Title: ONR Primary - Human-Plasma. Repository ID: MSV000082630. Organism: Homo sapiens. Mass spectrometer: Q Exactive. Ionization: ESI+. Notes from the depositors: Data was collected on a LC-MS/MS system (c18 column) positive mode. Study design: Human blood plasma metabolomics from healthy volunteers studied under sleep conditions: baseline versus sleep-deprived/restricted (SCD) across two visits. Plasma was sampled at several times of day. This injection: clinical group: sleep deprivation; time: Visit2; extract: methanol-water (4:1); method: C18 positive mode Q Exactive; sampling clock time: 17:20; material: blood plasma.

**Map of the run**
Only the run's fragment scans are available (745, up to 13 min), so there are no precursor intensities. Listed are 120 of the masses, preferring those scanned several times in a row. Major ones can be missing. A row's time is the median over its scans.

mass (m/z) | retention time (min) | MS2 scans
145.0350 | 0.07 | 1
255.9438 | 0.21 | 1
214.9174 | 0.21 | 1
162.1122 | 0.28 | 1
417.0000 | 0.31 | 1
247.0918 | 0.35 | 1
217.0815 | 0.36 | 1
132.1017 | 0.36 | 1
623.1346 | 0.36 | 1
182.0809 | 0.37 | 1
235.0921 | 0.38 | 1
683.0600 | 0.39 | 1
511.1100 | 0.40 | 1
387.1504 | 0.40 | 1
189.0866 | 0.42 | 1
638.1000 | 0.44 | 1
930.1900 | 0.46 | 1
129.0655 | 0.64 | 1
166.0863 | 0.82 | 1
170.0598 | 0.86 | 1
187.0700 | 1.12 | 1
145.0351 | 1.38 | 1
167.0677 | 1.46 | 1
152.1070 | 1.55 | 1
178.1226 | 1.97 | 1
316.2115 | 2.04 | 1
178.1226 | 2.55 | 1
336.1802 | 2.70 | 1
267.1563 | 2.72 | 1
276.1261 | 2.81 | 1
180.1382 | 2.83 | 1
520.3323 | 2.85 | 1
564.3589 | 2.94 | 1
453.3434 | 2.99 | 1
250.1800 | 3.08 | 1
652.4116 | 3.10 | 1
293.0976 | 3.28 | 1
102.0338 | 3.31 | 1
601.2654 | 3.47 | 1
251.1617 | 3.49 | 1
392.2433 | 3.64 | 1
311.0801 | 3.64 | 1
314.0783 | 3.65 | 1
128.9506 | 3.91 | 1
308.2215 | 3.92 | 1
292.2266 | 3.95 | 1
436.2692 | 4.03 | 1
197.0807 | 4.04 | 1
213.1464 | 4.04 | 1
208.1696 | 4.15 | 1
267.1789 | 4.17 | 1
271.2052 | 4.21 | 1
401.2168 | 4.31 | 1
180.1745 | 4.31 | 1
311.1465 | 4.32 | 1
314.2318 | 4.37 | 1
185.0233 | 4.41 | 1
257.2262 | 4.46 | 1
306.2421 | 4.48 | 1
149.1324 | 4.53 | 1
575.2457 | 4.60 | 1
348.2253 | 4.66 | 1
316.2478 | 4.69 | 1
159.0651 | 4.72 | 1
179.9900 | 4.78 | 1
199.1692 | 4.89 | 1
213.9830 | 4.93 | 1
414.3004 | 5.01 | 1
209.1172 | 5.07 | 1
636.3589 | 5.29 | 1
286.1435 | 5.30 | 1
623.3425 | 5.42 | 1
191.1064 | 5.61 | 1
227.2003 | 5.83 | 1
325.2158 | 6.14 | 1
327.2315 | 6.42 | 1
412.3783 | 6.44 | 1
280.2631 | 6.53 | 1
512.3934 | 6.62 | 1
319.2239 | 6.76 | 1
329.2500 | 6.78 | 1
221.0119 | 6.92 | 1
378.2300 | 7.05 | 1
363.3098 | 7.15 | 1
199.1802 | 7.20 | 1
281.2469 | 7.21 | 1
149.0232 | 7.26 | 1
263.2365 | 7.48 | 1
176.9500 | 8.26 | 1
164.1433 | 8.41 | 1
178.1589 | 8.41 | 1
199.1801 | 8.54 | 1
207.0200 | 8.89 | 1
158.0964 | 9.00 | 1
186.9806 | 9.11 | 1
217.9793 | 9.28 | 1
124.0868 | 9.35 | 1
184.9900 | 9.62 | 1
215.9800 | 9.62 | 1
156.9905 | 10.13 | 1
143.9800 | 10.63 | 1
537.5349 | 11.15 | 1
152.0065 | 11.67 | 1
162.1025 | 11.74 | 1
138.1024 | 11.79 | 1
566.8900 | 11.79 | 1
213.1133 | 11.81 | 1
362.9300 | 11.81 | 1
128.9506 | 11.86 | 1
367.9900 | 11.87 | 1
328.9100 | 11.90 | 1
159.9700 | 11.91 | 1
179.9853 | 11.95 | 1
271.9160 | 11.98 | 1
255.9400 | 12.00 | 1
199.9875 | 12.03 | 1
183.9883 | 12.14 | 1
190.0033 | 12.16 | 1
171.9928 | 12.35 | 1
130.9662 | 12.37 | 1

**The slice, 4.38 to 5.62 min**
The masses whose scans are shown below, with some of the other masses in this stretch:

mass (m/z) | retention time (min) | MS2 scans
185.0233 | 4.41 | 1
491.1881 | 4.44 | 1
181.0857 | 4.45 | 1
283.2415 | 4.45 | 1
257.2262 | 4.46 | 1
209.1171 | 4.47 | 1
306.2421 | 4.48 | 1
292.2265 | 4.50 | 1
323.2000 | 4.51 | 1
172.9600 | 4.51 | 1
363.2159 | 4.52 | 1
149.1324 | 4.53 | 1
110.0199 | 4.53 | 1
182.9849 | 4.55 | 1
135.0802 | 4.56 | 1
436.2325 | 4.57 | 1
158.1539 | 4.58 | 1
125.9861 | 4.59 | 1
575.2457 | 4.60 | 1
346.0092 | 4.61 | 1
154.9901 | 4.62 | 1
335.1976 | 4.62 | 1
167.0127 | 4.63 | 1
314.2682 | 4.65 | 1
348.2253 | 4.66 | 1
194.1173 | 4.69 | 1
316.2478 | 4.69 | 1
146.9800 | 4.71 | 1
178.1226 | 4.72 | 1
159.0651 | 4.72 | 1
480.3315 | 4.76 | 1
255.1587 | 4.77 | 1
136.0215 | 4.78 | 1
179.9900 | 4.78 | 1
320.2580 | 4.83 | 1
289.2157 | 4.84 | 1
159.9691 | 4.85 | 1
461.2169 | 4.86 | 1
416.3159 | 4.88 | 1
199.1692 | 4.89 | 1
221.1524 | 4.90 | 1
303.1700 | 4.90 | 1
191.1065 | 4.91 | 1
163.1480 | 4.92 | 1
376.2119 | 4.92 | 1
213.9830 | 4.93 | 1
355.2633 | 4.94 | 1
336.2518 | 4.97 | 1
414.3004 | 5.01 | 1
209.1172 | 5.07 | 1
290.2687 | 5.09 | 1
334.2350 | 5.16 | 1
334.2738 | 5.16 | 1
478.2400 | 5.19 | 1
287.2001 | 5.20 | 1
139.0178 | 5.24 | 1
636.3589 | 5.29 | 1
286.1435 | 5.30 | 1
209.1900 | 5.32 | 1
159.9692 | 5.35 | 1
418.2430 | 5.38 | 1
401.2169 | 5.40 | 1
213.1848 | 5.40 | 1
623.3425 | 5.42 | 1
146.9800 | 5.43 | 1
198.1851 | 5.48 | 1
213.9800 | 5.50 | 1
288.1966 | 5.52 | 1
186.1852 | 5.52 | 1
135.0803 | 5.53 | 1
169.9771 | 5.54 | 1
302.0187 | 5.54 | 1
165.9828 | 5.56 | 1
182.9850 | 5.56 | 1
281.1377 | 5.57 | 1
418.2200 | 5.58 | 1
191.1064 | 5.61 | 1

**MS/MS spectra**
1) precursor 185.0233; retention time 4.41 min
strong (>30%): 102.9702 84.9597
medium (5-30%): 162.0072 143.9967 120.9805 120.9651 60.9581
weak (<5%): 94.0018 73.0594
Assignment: Reads as calcium adduct ion (CaC5H9N2O3+). (p = 0.93)

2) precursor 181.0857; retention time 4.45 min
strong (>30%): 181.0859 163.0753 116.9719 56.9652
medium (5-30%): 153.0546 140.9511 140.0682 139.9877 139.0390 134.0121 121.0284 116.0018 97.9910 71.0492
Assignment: Likely formula C10H12O3 ([M+H]+, ion C10H13O3+).

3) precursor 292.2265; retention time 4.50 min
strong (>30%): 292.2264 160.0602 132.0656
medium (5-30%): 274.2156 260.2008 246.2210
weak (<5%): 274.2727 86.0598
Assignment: Composition C18H30NO2+; not identified further. This scan alone may not settle the call.

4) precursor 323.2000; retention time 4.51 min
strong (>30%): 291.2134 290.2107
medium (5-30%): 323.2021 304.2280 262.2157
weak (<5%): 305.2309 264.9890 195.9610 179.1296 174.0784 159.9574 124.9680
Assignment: Composition C22H27O2+; not identified further. This scan alone may not settle the call.

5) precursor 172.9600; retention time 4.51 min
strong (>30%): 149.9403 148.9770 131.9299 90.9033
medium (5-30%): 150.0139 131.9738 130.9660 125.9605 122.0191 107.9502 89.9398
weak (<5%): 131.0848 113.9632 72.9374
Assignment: Likely inorganic or metal-containing ion. (p = 0.80)

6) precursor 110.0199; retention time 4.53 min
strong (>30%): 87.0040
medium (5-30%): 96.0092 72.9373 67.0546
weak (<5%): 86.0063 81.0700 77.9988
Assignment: Likely inorganic or metal-containing ion. This scan alone may not settle the call. (p = 0.90)

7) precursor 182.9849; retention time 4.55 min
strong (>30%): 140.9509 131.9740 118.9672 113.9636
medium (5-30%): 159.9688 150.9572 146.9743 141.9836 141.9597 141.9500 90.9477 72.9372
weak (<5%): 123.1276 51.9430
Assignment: Likely inorganic or metal-containing ion. (p = 0.80)

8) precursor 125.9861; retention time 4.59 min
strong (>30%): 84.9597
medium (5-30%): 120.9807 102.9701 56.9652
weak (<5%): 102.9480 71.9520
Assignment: Reads as calcium adduct ion (CaC3H4NO2+). (p = 0.65)

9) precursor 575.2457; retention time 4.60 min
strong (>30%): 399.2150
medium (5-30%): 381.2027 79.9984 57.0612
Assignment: Best ion formula, uncertain: C28H40NaO11+. (p = 0.90).
Annotated peaks: 381.2027 = C22H30NaO4+; 399.2150 = C22H32NaO5+

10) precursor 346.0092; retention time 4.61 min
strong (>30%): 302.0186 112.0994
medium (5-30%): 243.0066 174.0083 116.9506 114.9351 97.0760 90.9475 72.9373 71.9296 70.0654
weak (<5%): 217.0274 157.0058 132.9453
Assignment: Reads as iron adduct ion (FeC10H14N2O8+). (p = 0.67)

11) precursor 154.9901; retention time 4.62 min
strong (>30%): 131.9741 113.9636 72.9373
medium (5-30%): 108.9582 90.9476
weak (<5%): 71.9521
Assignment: Likely inorganic or metal-containing ion. (p = 0.80)

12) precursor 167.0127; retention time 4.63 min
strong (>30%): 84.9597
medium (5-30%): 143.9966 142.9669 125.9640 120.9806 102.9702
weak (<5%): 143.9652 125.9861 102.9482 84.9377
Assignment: Likely inorganic or metal-containing ion. (p = 0.80)

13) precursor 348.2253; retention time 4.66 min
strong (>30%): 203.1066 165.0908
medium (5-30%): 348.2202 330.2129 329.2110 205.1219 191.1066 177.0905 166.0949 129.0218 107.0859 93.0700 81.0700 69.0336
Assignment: Best ion formula, uncertain: C21H31O4+. The selected precursor is its M+1 isotope peak. (p = 0.66)

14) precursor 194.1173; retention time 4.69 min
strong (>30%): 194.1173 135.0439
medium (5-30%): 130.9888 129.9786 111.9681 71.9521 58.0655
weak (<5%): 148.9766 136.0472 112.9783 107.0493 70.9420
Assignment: Likely formula C11H16NO2 ([M]+, ion C11H16NO2+). (p = 0.81).
Chance of each structure for C11H16NO2 [M]+: 0.48 (4-carboxyphenyl)methyl-trimethylazanium, C[N+](C)(C)Cc1ccc(C(=O)O)cc1; 0.03 (3-carboxyphenyl)methyl-trimethylazanium, C[N+](C)(C)Cc1cccc(C(=O)O)c1; 0.49 not listed
Annotated peaks: 58.0655 = C3H8N+; 107.0493 = C7H7O+; 135.0439 = C8H7O2+; 194.1173 = C11H16NO2+ (precursor)

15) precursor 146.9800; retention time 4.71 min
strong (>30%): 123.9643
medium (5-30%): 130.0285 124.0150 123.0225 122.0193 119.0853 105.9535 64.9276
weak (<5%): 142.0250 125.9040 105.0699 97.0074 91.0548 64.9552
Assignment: Likely inorganic or metal-containing ion. This scan alone may not settle the call. (p = 0.78)

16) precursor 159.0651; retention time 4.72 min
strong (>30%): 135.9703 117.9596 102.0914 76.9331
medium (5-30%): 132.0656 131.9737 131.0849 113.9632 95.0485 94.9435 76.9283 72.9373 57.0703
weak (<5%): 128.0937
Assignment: Likely inorganic or metal-containing ion. (p = 0.80)

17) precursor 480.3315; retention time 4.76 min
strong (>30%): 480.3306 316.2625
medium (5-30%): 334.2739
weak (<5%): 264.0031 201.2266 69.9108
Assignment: Best ion formula, uncertain: C27H46NO6+. (p = 0.90).
Annotated peaks: 316.2625 = C21H34NO+; 334.2739 = C21H36NO2+; 480.3306 = C27H46NO6+ (precursor)

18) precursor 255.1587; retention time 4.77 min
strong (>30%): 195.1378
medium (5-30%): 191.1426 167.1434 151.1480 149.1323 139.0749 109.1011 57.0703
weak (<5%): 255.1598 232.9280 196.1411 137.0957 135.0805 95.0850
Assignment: Likely formula C14H22O4 ([M+H]+, ion C14H23O4+). (p = 0.89).
Annotated peaks: 57.0703 = C4H9+; 109.1011 = C8H13+; 135.0805 = C9H11O+; 139.0749 = C8H11O2+; 149.1323 = C11H17+; 151.1480 = C11H19+; 167.1434 = C11H19O+; 191.1426 = C13H19O+; 195.1378 = C12H19O2+; 255.1598 = C14H23O4+ (precursor)

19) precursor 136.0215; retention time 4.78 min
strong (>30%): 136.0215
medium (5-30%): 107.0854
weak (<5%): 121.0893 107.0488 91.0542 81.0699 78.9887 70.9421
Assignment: Best ion formula, uncertain: C7H6NS+. This scan alone may not settle the call.

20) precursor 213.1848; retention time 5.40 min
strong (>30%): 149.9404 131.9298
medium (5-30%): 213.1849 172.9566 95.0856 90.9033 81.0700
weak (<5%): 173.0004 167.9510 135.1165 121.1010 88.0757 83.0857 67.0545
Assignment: Likely formula C13H24O2 ([M+H]+, ion C13H25O2+). Some main peaks are unassigned, so the spectrum may be mixed.

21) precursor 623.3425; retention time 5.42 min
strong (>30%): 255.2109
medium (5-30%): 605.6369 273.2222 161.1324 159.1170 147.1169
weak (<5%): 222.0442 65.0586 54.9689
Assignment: Likely formula C33H50O11 ([M+H]+, ion C33H51O11+). (p = 0.90). Class: Steroids and steroid derivatives.
Chance of each structure for C33H50O11 [M+H]+: 0.14 CC1C2C(CC3C4CCC5CC(OC6OC(C(=O)O)C(O)C(O)C6O)CCC5(C)C4CCC32C)OC12CCC(C(=O)O)CO2 (in silico); 0.86 not listed
Annotated peaks: 147.1169 = C11H15+; 159.1170 = C12H15+; 161.1324 = C12H17+; 255.2109 = C19H27+; 273.2222 = C19H29O+

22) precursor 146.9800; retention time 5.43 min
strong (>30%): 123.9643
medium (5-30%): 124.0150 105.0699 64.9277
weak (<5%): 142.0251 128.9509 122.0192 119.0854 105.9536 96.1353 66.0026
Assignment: Likely inorganic or metal-containing ion. This scan alone may not settle the call. (p = 0.78)

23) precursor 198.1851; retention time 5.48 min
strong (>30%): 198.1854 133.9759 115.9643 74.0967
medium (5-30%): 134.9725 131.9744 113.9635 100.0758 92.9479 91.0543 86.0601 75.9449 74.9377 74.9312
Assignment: Composition C12H24NO+; not identified further. This scan alone may not settle the call. Some main peaks are unassigned, so the spectrum may be mixed.

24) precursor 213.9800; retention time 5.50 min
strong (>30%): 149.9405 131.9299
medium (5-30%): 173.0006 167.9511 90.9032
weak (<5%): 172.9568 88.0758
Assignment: Likely inorganic or metal-containing ion. (p = 0.80)

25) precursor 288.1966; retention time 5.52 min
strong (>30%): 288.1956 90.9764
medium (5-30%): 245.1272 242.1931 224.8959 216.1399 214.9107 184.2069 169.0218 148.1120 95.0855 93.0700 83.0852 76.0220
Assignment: Best ion formula, uncertain: C18H26NO2+. This scan alone may not settle the call.

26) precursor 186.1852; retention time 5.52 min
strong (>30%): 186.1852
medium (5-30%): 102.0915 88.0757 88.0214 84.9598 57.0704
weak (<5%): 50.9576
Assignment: [M+H]+ of C11H23NO; a weak lead is undecanamide, CCCCCCCCCCC(N)=O or something close to it. (p = 0.64).
Annotated peaks: 57.0704 = C4H9+; 88.0757 = C4H10NO+; 102.0915 = C5H12NO+; 186.1852 = C11H24NO+ (precursor)

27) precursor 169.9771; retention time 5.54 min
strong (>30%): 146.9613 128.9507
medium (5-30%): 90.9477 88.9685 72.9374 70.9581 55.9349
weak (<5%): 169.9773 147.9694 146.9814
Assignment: Likely inorganic or metal-containing ion. (p = 0.80)

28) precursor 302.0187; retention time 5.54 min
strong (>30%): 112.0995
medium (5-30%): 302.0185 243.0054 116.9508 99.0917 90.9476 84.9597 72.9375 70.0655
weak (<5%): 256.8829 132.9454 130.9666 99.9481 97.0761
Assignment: Likely inorganic or metal-containing ion. This scan alone may not settle the call. (p = 0.78)

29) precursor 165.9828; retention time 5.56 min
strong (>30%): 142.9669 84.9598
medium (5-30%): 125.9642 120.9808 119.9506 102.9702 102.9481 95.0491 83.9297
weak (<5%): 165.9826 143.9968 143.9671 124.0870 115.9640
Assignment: Likely inorganic or metal-containing ion. (p = 0.80)

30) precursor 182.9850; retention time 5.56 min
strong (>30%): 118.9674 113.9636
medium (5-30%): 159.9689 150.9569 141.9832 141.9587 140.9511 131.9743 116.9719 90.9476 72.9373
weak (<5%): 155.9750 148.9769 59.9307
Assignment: Likely inorganic or metal-containing ion. (p = 0.80)

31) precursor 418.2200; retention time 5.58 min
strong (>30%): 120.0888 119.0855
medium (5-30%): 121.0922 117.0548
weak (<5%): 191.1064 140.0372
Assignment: Best ion formula, uncertain: C23H32NO6+. This scan alone may not settle the call. (p = 0.71).
Chance of each structure for C23H28O6 [M+NH4]+: 0.29 CC(=O)OCC(O)COc1ccc(C(C)(C)c2ccc(OCC3CO3)cc2)cc1; 0.71 not listed
Annotated peaks: 117.0548 = C5H9O3+; 119.0855 = C9H11+

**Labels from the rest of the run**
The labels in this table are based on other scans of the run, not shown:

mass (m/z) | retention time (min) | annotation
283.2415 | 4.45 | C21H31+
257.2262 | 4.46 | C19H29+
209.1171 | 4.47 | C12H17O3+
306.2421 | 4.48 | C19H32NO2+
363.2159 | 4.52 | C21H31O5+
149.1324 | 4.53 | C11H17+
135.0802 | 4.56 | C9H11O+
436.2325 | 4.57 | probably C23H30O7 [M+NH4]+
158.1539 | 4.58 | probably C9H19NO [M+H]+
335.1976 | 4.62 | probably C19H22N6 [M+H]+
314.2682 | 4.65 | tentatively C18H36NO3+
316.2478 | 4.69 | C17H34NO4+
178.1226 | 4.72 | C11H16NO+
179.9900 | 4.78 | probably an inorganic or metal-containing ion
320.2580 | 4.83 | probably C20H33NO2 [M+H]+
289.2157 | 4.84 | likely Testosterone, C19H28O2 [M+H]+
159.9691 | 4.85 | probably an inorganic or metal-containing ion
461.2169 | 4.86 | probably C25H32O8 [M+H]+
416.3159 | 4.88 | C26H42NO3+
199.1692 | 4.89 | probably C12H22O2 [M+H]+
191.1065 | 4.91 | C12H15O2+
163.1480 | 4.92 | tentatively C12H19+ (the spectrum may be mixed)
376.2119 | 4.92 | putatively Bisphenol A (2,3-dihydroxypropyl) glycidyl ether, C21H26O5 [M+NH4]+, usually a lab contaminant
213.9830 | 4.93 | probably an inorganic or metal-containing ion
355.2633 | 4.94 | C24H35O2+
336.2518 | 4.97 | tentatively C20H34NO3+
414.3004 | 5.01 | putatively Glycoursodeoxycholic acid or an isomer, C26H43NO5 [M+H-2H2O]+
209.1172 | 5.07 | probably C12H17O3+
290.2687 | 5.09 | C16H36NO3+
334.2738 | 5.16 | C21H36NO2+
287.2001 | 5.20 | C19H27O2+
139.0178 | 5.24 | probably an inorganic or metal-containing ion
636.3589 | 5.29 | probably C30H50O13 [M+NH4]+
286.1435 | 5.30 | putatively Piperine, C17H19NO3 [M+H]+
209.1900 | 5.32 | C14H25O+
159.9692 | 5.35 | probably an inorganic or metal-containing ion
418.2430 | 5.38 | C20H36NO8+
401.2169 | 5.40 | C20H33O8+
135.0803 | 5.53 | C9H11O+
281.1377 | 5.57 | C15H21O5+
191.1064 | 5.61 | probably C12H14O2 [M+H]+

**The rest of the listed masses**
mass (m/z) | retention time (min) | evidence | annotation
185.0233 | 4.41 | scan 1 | probably a calcium adduct ion
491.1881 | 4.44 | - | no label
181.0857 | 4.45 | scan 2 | probably C10H12O3 [M+H]+
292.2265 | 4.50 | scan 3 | probably C18H30NO2+
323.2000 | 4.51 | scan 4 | probably C22H27O2+
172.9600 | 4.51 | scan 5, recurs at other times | probably an inorganic or metal-containing ion (perhaps background, or a peak's tail)
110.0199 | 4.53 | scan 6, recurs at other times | probably an inorganic or metal-containing ion (perhaps background, or a peak's tail)
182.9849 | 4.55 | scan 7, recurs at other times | probably an inorganic or metal-containing ion (perhaps background, or a peak's tail)
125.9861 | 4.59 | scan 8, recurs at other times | probably a calcium adduct ion (perhaps background, or a peak's tail)
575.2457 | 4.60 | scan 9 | tentatively C28H40NaO11+
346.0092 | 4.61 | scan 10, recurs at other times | probably an iron adduct ion (perhaps background, or a peak's tail)
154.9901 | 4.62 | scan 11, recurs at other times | probably an inorganic or metal-containing ion (perhaps background, or a peak's tail)
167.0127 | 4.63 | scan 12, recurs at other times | probably an inorganic or metal-containing ion (perhaps background, or a peak's tail)
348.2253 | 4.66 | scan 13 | perhaps an isotope peak of C21H31O4+
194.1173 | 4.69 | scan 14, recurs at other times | probably C11H16NO2 [M]+ (perhaps background, or a peak's tail)
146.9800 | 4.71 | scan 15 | probably an inorganic or metal-containing ion
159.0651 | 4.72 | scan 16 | probably an inorganic or metal-containing ion
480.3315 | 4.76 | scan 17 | tentatively C27H46NO6+
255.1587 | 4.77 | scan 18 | probably C14H22O4 [M+H]+
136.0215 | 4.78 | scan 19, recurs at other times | tentatively C7H6NS+ (perhaps background, or a peak's tail)
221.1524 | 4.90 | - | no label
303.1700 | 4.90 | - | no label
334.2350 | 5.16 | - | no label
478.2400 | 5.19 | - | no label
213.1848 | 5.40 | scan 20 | probably C13H24O2 [M+H]+ (the spectrum may be mixed)
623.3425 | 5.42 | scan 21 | probably C33H50O11 [M+H]+
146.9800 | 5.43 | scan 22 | probably an inorganic or metal-containing ion
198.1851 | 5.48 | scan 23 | probably C12H24NO+ (the spectrum may be mixed)
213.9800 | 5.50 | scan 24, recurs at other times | probably an inorganic or metal-containing ion (perhaps background, or a peak's tail)
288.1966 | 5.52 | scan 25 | tentatively C18H26NO2+
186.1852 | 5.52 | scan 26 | tentatively undecanamide or an isomer, C11H23NO [M+H]+
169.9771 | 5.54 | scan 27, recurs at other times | probably an inorganic or metal-containing ion (perhaps background, or a peak's tail)
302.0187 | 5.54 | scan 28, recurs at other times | probably an inorganic or metal-containing ion (perhaps background, or a peak's tail)
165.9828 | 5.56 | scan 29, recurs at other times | probably an inorganic or metal-containing ion (perhaps background, or a peak's tail)
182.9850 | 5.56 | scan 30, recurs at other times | probably an inorganic or metal-containing ion (perhaps background, or a peak's tail)
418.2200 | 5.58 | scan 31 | tentatively C23H32NO6+